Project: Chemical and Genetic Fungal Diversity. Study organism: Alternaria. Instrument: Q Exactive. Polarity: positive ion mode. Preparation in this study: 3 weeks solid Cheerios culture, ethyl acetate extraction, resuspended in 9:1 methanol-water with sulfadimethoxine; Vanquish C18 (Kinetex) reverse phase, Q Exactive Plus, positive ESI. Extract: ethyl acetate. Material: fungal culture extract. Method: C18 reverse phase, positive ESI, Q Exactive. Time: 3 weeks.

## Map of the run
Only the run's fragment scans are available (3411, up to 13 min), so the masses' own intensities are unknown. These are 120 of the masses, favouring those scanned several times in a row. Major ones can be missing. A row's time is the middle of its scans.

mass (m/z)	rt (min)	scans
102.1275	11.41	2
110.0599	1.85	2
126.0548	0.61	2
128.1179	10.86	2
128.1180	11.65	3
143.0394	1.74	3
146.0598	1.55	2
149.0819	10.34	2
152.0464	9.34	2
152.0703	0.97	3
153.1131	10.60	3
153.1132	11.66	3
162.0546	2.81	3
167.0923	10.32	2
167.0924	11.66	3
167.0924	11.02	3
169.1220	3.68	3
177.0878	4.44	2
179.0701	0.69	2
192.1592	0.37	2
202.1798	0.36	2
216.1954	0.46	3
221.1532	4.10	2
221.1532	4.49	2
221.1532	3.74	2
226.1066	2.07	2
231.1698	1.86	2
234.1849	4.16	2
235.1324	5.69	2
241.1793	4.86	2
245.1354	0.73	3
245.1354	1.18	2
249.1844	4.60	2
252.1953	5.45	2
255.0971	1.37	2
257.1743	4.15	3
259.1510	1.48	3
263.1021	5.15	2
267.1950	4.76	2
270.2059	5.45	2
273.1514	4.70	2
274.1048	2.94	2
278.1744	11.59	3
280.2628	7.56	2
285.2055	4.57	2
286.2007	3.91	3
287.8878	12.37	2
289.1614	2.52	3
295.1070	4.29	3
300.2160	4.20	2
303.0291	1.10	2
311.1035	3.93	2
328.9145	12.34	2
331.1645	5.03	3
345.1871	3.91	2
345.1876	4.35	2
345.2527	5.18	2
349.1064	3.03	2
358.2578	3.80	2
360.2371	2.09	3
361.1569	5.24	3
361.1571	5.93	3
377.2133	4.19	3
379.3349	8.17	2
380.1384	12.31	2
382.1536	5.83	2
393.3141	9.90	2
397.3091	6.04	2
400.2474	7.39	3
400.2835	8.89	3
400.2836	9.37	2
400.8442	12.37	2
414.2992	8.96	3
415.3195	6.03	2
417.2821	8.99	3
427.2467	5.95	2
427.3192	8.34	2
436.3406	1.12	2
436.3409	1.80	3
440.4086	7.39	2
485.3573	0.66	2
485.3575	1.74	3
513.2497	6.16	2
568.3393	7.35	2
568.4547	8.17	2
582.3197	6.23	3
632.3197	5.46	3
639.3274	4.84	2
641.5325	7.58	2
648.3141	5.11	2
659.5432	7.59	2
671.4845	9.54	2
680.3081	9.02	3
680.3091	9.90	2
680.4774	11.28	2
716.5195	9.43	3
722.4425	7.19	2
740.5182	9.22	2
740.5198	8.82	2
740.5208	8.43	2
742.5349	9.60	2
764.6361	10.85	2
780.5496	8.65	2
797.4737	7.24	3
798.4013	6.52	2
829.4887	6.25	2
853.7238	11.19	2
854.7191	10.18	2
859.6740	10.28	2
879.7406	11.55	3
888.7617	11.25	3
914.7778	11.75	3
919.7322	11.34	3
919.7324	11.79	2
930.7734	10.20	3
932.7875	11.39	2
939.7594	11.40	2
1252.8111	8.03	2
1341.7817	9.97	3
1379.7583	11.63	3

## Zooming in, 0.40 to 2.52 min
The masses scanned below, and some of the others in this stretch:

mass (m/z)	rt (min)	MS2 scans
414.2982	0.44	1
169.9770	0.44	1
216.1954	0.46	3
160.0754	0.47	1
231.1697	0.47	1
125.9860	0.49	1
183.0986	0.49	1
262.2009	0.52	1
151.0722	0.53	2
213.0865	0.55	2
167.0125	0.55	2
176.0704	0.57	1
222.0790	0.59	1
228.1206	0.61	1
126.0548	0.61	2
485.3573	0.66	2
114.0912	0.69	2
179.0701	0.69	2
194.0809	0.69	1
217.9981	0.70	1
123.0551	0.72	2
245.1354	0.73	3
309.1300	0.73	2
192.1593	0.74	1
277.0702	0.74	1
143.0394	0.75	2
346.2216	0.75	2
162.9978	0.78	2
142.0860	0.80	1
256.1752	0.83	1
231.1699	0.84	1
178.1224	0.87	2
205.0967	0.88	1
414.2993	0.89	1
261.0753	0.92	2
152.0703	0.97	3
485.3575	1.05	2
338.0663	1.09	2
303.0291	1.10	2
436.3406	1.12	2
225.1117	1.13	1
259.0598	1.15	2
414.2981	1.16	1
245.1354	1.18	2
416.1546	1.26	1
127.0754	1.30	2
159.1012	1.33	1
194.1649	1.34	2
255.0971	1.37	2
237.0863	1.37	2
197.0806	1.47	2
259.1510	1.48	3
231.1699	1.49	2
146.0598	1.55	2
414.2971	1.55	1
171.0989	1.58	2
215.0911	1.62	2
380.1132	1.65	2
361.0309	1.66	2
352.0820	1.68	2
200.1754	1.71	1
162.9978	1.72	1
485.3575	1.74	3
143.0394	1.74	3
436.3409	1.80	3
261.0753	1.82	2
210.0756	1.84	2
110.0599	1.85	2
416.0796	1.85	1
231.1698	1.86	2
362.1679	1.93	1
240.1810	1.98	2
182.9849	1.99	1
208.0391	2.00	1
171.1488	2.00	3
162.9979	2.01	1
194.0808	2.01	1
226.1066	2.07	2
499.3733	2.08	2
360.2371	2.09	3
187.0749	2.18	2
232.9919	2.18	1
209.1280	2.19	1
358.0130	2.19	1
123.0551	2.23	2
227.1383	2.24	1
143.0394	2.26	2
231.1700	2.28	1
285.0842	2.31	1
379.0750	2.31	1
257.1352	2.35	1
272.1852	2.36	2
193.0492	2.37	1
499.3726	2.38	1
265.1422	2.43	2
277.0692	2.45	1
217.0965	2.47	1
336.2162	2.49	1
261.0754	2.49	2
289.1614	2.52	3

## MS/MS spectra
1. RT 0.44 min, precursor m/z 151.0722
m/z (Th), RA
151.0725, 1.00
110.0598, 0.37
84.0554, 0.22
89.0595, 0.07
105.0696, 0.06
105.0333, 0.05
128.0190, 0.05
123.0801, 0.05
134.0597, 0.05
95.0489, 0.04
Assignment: Best ion formula, uncertain: C7H12NaO2+. This ion alone may not settle the call.

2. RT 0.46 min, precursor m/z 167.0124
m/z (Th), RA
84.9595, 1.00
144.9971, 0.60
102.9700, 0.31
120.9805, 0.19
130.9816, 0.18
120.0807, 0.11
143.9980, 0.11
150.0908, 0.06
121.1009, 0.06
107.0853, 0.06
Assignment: Reads as inorganic or metal-containing ion. A better scan would help confirm this.

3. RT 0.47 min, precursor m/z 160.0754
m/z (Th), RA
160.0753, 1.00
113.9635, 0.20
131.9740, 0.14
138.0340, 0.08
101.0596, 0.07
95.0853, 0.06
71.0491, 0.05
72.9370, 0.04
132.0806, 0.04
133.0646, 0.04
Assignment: Best ion formula, uncertain: C10H10NO+.

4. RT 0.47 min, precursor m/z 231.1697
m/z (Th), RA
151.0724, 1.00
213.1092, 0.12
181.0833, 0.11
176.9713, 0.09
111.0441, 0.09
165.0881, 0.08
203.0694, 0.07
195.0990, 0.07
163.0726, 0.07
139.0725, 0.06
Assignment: Ion formula C11H23N2O3+; adduct and structure open. A better scan would help confirm this. Much of the strong signal is not assigned to this ion.

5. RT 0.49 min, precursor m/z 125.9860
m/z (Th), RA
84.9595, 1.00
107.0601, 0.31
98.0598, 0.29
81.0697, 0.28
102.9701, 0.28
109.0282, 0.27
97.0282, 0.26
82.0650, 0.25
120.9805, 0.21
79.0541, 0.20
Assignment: Formula: undetermined. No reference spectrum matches.

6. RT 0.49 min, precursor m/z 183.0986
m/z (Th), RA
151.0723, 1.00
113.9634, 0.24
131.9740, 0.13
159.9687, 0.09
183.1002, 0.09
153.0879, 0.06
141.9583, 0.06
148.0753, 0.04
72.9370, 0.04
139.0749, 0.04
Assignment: Best ion formula, uncertain: C6H11N6O+. May be an in-source fragment.

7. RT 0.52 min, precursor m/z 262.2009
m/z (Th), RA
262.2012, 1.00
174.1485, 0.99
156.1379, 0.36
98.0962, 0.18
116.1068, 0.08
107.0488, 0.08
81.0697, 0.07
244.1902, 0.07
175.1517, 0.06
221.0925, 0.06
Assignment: Ion formula C13H28NO4+; adduct and structure open.
Fragment ions: 81.0697: C6H9+; 98.0962: C6H12N+; 107.0488: C7H7O+; 116.1068: C6H14NO+; 156.1379: C9H18NO+; 174.1485: C9H20NO2+ loss of C4H8O2; 244.1902: C13H26NO3+ loss of H2O; 262.2012: C13H28NO4+ (precursor)

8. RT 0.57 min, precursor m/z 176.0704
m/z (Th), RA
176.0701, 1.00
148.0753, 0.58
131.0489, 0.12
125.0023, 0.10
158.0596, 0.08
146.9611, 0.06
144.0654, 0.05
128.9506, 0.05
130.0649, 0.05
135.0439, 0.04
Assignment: Ion formula C10H10NO2+; adduct and structure open.
Fragment ions: 130.0649: C9H8N+ loss of CH2O2; 131.0489: C9H7O+ loss of CH3NO; 135.0439: C8H7O2+ loss of C2H3N; 148.0753: C9H10NO+ loss of CO; 158.0596: C10H8NO+ loss of H2O; 176.0701: C10H10NO2+ (precursor)

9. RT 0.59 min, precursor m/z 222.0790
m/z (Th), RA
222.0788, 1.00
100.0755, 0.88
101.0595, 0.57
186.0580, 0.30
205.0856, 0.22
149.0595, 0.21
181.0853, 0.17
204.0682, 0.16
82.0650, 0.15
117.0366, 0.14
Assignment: Ion C8H16NO4S+, likely [M+H]+ of C8H15NO4S; structure open. Likely class: Carboxylic acids and derivatives.
Fragment ions: 82.0650: C5H8N+; 100.0755: C5H10NO+; 101.0595: C5H9O2+; 117.0366: C5H9OS+; 186.0580: C8H12NO2S+ loss of 2 H2O; 204.0682: C8H14NO3S+ loss of H2O; 222.0788: C8H16NO4S+ (precursor)
Candidates for C8H15NO4S [M+H]+, with the chance of each: 5-[[(1R)-1-carboxy-2-sulfanylethyl]amino]pentanoic acid, O=C(O)CCCCNC(CS)C(=O)O 0.15; other 0.85

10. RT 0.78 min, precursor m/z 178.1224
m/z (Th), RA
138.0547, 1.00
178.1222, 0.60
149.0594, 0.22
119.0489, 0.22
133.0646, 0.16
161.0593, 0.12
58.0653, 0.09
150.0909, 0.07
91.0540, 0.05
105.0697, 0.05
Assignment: Best ion formula, uncertain: C11H16NO+.

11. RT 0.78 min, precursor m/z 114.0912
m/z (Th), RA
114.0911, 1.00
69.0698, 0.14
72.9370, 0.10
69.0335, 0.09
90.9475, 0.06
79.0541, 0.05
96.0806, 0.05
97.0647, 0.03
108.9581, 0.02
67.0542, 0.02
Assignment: Ion C6H12NO+, likely [M+H]+ of C6H11NO; structure open.
Fragment ions: 67.0542: C5H7+ loss of CH5NO; 69.0335: C4H5O+ loss of C2H7N; 69.0698: C5H9+ loss of CH3NO; 79.0541: C6H7+ loss of H2O + NH3; 96.0806: C6H10N+ loss of H2O; 97.0647: C6H9O+ loss of NH3; 114.0911: C6H12NO+ (precursor)
Candidates for C6H11NO [M+H]+, with the chance of each: Caprolactam, OC1=NCCCCC1 0.25; 3-iminohexan-2-one, CCCC(=N)C(C)=O 0.05; other 0.70

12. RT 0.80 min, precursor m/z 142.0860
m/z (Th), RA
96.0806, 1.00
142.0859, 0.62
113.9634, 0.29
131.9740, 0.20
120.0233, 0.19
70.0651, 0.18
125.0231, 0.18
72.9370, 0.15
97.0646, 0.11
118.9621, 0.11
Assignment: Ion formula C7H12NO2+; adduct and structure open.
Fragment ions: 70.0651: C4H8N+ loss of C3H4O2; 96.0806: C6H10N+ loss of CH2O2; 97.0646: C6H9O+ loss of CH3NO; 142.0859: C7H12NO2+ (precursor)

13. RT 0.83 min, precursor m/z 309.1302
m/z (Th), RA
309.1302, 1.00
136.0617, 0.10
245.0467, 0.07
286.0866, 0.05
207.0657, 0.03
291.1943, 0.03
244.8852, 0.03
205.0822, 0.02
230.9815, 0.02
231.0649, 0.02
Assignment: Best ion formula, uncertain: C14H22NaO6+. This ion alone may not settle the call.

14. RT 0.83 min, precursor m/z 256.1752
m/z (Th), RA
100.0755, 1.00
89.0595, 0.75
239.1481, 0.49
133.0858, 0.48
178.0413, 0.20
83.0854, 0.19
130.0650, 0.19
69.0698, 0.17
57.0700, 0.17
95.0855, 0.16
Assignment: Ion formula C10H26NO6+; adduct and structure open.
Fragment ions: 57.0700: C4H9+; 69.0698: C5H9+; 83.0854: C6H11+; 89.0595: C4H9O2+; 95.0855: C7H11+; 133.0858: C6H13O3+; 239.1481: C10H23O6+ loss of NH3

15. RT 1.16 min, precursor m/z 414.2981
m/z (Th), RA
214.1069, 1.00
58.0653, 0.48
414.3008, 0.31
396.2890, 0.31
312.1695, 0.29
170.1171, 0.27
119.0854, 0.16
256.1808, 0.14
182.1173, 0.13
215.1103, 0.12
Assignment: Ion C26H40NO3+, likely [M+H]+ of C26H39NO3; structure open.
Fragment ions: 58.0653: C3H8N+; 119.0854: C9H11+; 170.1171: C9H16NO2+; 182.1173: C10H16NO2+; 256.1808: C18H24O+•; 396.2890: C26H38NO2+ loss of H2O; 414.3008: C26H40NO3+ (precursor)
Candidates for C26H39NO3 [M+H]+, with the chance of each: CC=C(C)C1C=CC2CC(C)CC(C)C2C1C(O)=C1C(=O)C(C(C)CC)N(C)C1=O 0.08; Trichobotrysin E, CC=C(C)C1C(C)=CC2CCCC(C)C2C1C(O)=C1C(=O)C(C(C)CC)N(C)C1=O 0.08; other 0.84

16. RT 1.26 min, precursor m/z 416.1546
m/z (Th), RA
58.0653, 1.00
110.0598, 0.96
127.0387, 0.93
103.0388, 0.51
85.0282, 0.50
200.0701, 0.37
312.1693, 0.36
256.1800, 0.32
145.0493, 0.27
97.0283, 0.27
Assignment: Best ion formula, uncertain: C18H26NO10+.
Fragment ions: 58.0653: C3H8N+; 85.0282: C4H5O2+; 97.0283: C5H5O2+; 103.0388: C4H7O3+; 110.0598: C6H8NO+; 127.0387: C6H7O3+; 145.0493: C6H9O4+; 200.0701: C12H10NO2+

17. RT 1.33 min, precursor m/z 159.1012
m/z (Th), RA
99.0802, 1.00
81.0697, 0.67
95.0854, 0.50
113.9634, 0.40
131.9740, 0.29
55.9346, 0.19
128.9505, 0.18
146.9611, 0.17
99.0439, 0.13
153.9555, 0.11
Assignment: Ion C8H15O3+, likely [M+H]+ of C8H14O3; structure open.
Fragment ions: 81.0697: C6H9+ loss of C2H6O3; 95.0854: C7H11+ loss of CH2O2 + H2O; 99.0439: C5H7O2+ loss of C3H8O; 99.0802: C6H11O+ loss of C2H4O2

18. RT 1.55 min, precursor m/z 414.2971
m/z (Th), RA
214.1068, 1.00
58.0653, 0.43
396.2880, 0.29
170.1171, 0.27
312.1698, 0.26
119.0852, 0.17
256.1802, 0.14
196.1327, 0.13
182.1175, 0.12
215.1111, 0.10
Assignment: The ion is best explained as C19H45NO6P+.
Fragment ions: 58.0653: C3H8N+; 119.0852: C9H11+; 170.1171: C9H16NO2+; 182.1175: C10H16NO2+; 196.1327: C11H18NO2+

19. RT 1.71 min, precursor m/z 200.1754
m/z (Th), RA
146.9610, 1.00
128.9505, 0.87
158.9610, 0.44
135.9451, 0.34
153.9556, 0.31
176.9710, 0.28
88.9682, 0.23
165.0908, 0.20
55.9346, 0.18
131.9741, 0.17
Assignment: Formula: undetermined. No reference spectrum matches.

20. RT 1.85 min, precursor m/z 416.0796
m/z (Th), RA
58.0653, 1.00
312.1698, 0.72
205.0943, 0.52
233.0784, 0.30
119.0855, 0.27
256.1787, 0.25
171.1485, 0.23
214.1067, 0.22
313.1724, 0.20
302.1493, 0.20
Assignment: Low-mass fragments fit 171.1485 C9H19N2O+, 119.0855 C9H11+, 58.0653 C3H8N+. Formula: undetermined. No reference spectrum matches.

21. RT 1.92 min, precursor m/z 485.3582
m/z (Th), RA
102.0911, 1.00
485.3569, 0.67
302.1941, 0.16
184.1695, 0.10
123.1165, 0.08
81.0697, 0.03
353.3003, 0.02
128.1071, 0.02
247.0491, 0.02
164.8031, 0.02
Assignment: Likely CC1(C)CC(OC(=O)CCC(=O)OC2CC(C)(C)N(CCO)C(C)(C)C2)CC(C)(C)N1CCO (C26H48N2O6, [M+H]+). Likely class: Piperidines.
Fragment ions: 102.0911: C5H12NO+; 123.1165: C9H15+; 184.1695: C11H22NO+; 485.3569: C26H49N2O6+ (precursor)
Candidates for C26H48N2O6 [M+H]+, with the chance of each: CC1(C)CC(OC(=O)CCC(=O)OC2CC(C)(C)N(CCO)C(C)(C)C2)CC(C)(C)N1CCO 0.72; CCON1C(C)(C)CC(OC(=O)CCC(=O)OC2CC(C)(C)N(OCC)C(C)(C)C2)CC1(C)C 0.04; other 0.24

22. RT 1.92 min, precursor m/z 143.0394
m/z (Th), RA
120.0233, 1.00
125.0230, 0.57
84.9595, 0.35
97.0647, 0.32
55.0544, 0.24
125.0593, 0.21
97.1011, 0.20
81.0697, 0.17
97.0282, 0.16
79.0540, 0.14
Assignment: Low-mass fragments fit 97.0647 C6H9O+, 81.0697 C6H9+, 79.0540 C6H7+. Formula: undetermined. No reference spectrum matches.

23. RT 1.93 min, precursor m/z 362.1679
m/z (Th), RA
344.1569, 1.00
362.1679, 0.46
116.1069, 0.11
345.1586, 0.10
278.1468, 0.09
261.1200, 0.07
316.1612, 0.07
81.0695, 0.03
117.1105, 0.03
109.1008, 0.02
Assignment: Ion C16H25N3NaO5+, likely [M+Na]+ of C16H25N3O5; structure open. Likely class: Carboxylic acids and derivatives.
Fragment ions: 116.1069: C6H14NO+; 261.1200: C12H18N2NaO3+; 278.1468: C12H21N3NaO3+ loss of C4H4O2; 344.1569: C16H23N3NaO4+ loss of H2O; 362.1679: C16H25N3NaO5+ (precursor)

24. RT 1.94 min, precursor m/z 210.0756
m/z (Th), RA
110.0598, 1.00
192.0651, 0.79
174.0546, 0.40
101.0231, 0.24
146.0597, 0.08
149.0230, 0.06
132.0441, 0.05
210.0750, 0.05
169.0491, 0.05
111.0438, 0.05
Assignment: Ion C10H12NO4+, likely [M+H]+ of C10H11NO4; structure open.
Fragment ions: 101.0231: C4H5O3+; 110.0598: C6H8NO+; 111.0438: C6H7O2+ loss of C4H5NO2; 132.0441: C8H6NO+ loss of C2H6O3; 146.0597: C9H8NO+ loss of CH2O2 + H2O; 149.0230: C8H5O3+ loss of C2H7NO; 169.0491: C8H9O4+ loss of C2H3N; 174.0546: C10H8NO2+ loss of 2 H2O; 192.0651: C10H10NO3+ loss of H2O; 210.0750: C10H12NO4+ (precursor)
Candidates for C10H11NO4 [M+H]+, with the chance of each: 4-(2-hydroxyanilino)-4-oxobutanoic acid, O=C(O)CCC(=O)Nc1ccccc1O 0.38; 4-(2-amino-5-hydroxyphenyl)-4-oxobutanoic acid, Nc1ccc(O)cc1C(=O)CCC(=O)O 0.06; other 0.56

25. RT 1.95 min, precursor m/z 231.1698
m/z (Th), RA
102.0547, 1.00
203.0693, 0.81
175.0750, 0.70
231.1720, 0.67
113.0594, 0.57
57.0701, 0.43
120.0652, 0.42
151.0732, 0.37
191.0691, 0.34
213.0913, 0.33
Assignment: Ion C11H23N2O3+, likely [M+NH4]+ of C11H19NO3; structure open.

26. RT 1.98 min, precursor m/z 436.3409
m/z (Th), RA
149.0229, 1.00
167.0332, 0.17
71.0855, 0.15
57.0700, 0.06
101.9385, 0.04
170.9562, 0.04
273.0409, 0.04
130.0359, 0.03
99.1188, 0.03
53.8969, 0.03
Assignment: Ion C26H46NO4+, likely [M+NH4]+ of C26H42O4; structure open. Likely class: Benzene and substituted derivatives.
Fragment ions: 57.0700: C4H9+; 71.0855: C5H11+; 149.0229: C8H5O3+; 167.0332: C8H7O4+
Candidates for C26H42O4 [M+NH4]+, with the chance of each: Dinonyl phthalate, CCCCCCCCCOC(=O)c1ccccc1C(=O)OCCCCCCCCC 0.11; Octyl decyl phthalate, CCCCCCCCCCOC(=O)c1ccccc1C(=O)OCCCCCCCC 0.05; 1-O-heptyl 2-O-undecyl benzene-1,2-dicarboxylate, CCCCCCCCCCCOC(=O)c1ccccc1C(=O)OCCCCCCC 0.04; bis(2-ethylheptyl) benzene-1,2-dicarboxylate, CCCCCC(CC)COC(=O)c1ccccc1C(=O)OCC(CC)CCCCC 0.03; other 0.77

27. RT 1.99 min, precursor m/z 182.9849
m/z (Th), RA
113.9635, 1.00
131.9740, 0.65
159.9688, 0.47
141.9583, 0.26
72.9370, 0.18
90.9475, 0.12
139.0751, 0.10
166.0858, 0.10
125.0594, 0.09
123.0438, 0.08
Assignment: Reads as iron adduct ion (FeC5H7N2O2+). A better scan would help confirm this.

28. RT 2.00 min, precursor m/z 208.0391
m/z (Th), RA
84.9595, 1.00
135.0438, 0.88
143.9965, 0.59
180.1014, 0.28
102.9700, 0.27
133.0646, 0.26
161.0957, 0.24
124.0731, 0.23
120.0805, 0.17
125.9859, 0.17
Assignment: Reads as calcium adduct ion (CaC7H10N3O2+).

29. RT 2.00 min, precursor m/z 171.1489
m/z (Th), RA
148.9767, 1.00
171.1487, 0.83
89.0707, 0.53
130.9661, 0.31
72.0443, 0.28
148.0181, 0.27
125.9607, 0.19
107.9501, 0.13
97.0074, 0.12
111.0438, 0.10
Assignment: Best ion formula, uncertain: C9H19N2O+. Much of the strong signal is not assigned to this ion.

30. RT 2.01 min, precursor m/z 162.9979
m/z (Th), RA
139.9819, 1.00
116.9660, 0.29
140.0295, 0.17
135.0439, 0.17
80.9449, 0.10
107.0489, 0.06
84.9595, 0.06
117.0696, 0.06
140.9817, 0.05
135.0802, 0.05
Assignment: Reads as inorganic or metal-containing ion. A better scan would help confirm this.

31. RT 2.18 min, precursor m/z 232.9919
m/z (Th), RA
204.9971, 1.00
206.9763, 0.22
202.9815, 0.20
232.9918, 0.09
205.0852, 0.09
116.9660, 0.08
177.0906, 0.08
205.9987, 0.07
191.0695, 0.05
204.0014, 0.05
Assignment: Losses from the precursor: CO to 204.9971, CH2O to 202.9815. Tentative formulas, best first: C7H5O9+, score 0.81. Assuming C7H5O9+: fragments: 206.9763 C5H3O9+, 204.9971 C6H5O8+. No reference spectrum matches.

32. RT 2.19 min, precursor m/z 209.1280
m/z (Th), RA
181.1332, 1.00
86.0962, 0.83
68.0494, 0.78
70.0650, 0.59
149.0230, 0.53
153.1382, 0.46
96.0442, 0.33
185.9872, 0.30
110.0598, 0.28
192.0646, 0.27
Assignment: Best ion formula, uncertain: C11H17N2O2+. Likely class: Carboxylic acids and derivatives.
Fragment ions: 68.0494: C4H6N+; 70.0650: C4H8N+; 86.0962: C5H12N+; 96.0442: C5H6NO+; 110.0598: C6H8NO+ loss of C5H9NO; 153.1382: C9H17N2+ loss of C2O2; 181.1332: C10H17N2O+ loss of CO

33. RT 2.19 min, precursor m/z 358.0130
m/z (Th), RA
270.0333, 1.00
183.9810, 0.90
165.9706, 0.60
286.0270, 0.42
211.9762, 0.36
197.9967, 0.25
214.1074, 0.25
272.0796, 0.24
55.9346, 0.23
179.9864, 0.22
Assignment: Reads as iron adduct ion (FeC16H14O6+).

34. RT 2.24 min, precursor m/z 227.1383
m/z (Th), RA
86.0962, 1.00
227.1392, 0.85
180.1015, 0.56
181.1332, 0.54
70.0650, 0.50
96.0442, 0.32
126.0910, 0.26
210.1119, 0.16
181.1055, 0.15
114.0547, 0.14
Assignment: Ion C11H19N2O3+, likely [M+H]+ of C11H18N2O3; structure open. Likely class: Carboxylic acids and derivatives.
Fragment ions: 70.0650: C4H8N+; 86.0962: C5H12N+; 96.0442: C5H6NO+; 114.0547: C5H8NO2+; 126.0910: C7H12NO+; 180.1015: C10H14NO2+ loss of CH5NO; 181.1332: C10H17N2O+ loss of CH2O2; 210.1119: C11H16NO3+ loss of NH3; 227.1392: C11H19N2O3+ (precursor)

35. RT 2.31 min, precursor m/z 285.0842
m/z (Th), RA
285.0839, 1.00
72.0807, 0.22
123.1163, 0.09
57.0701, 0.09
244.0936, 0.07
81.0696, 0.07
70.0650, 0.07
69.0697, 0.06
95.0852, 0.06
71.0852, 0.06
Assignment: Low-mass fragments fit 95.0852 C7H11+, 81.0696 C6H9+, 72.0807 C4H10N+, 71.0852 C5H11+, 70.0650 C4H8N+, 69.0697 C5H9+, 57.0701 C4H9+. Formula: undetermined. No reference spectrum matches.

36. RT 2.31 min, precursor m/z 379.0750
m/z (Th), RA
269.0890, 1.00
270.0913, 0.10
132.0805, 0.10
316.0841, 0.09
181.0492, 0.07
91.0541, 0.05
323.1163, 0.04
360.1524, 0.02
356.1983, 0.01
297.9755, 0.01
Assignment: Best ion formula, uncertain: C15H20N2NaO4S2+.
Fragment ions: 91.0541: C7H7+; 132.0805: C9H10N+; 181.0492: C9H9O4+; 269.0890: C13H14N2NaO3+

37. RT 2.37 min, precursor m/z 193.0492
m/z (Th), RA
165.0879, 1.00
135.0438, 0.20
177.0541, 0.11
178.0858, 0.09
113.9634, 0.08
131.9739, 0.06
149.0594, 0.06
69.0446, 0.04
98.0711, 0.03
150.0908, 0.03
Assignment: Ion formula C10H9O4+; adduct and structure open. A better scan would help confirm this. Much of the strong signal is not assigned to this ion.

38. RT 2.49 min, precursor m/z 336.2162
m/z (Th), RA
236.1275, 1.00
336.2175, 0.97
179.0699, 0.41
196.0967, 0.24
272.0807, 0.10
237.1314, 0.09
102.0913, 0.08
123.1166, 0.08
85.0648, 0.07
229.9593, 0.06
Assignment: Best ion formula, uncertain: C19H30NO4+.
Fragment ions: 85.0648: C5H9O+; 102.0913: C5H12NO+; 123.1166: C9H15+; 179.0699: C10H11O3+; 196.0967: C10H14NO3+; 236.1275: C13H18NO3+; 336.2175: C19H30NO4+ (precursor)

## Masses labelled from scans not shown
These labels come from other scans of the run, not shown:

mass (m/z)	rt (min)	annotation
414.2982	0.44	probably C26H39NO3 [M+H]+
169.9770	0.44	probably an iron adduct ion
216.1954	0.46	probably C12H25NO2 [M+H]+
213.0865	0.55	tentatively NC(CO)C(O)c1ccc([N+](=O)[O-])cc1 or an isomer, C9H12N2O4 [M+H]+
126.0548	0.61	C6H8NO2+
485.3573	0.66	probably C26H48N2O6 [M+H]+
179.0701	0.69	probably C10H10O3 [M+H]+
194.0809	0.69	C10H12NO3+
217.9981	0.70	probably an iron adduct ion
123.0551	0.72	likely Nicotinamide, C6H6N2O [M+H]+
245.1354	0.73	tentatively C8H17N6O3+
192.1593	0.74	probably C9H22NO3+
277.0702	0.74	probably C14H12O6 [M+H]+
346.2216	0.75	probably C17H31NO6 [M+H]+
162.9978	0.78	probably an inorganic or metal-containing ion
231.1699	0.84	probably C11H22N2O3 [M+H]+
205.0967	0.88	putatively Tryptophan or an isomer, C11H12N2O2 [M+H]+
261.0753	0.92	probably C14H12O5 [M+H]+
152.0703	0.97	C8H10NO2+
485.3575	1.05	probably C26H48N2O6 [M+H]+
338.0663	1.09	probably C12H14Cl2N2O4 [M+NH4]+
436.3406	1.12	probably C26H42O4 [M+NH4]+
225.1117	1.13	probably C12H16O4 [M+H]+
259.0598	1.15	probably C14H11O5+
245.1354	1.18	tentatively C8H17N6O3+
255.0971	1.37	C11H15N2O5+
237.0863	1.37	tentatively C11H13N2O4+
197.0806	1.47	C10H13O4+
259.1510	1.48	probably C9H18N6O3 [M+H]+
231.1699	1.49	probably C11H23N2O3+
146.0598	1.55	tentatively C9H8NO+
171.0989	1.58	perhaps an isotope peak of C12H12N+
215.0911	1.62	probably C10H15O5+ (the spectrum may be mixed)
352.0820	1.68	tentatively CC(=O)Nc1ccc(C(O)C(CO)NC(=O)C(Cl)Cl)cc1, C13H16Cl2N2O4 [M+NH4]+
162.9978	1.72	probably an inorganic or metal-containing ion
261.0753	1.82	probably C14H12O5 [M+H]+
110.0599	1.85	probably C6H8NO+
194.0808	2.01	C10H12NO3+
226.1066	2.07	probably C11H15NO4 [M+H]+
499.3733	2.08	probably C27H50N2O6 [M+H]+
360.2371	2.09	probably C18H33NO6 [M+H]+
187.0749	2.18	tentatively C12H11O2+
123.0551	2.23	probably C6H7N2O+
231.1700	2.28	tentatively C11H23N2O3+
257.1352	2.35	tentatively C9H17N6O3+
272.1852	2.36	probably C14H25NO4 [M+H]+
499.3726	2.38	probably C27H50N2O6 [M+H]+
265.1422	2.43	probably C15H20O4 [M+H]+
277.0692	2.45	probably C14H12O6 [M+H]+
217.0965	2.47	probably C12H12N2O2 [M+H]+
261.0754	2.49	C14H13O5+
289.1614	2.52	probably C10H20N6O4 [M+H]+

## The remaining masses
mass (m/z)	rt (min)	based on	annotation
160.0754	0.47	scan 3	tentatively C10H10NO+
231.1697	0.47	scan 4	probably C11H23N2O3+ (the spectrum may be mixed)
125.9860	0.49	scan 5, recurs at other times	unknown (perhaps background, or a peak's tail)
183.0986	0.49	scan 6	tentatively C6H11N6O+
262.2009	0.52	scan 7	C13H28NO4+
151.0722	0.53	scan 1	tentatively C7H12NaO2+
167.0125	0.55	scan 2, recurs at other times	probably an inorganic or metal-containing ion (perhaps background, or a peak's tail)
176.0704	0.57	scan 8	C10H10NO2+
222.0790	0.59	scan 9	probably C8H15NO4S [M+H]+
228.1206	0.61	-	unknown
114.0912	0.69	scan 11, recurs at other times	probably C6H11NO [M+H]+ (perhaps background, or a peak's tail)
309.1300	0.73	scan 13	tentatively C14H22NaO6+
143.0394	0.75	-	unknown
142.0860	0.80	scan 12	C7H12NO2+
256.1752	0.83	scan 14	C10H26NO6+
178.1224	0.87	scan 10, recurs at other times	tentatively C11H16NO+ (perhaps background, or a peak's tail)
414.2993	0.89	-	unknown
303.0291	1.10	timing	probably [M+H-H2O]+ of the molecule that gives 338.0663 (C12H14Cl2N2O4)
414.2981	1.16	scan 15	probably C26H39NO3 [M+H]+
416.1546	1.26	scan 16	tentatively C18H26NO10+
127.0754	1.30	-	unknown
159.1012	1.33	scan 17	probably C8H14O3 [M+H]+
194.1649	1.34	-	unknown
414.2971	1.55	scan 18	C19H45NO6P+
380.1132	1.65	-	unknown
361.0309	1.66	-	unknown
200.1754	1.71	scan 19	unknown
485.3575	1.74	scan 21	likely CC1(C)CC(OC(=O)CCC(=O)OC2CC(C)(C)N(CCO)C(C)(C)C2)CC(C)(C)N1CCO, C26H48N2O6 [M+H]+, usually a lab contaminant
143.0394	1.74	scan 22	unknown
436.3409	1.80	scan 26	probably C26H42O4 [M+NH4]+
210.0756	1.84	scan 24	probably C10H11NO4 [M+H]+
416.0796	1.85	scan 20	unknown
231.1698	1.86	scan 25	probably C11H19NO3 [M+NH4]+
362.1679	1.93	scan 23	probably C16H25N3O5 [M+Na]+
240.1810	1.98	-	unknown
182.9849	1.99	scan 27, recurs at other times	probably an iron adduct ion (perhaps background, or a peak's tail)
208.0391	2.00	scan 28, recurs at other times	probably a calcium adduct ion (perhaps background, or a peak's tail)
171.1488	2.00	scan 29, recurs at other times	tentatively C9H19N2O+ (the spectrum may be mixed) (perhaps background, or a peak's tail)
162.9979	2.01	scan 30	probably an inorganic or metal-containing ion
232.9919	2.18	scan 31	unknown
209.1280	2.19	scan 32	tentatively C11H17N2O2+
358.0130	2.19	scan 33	probably an iron adduct ion
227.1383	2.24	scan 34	probably C11H18N2O3 [M+H]+
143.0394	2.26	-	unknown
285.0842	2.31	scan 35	unknown
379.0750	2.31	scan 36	tentatively C15H20N2NaO4S2+
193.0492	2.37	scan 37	probably C10H9O4+ (the spectrum may be mixed)
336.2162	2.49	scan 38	tentatively C19H30NO4+

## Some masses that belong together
- At 1.09 min, 2 masses probably come from one molecule, C12H14Cl2N2O4: 338.0663 [M+NH4]+ and 303.0291 [M+H-H2O]+.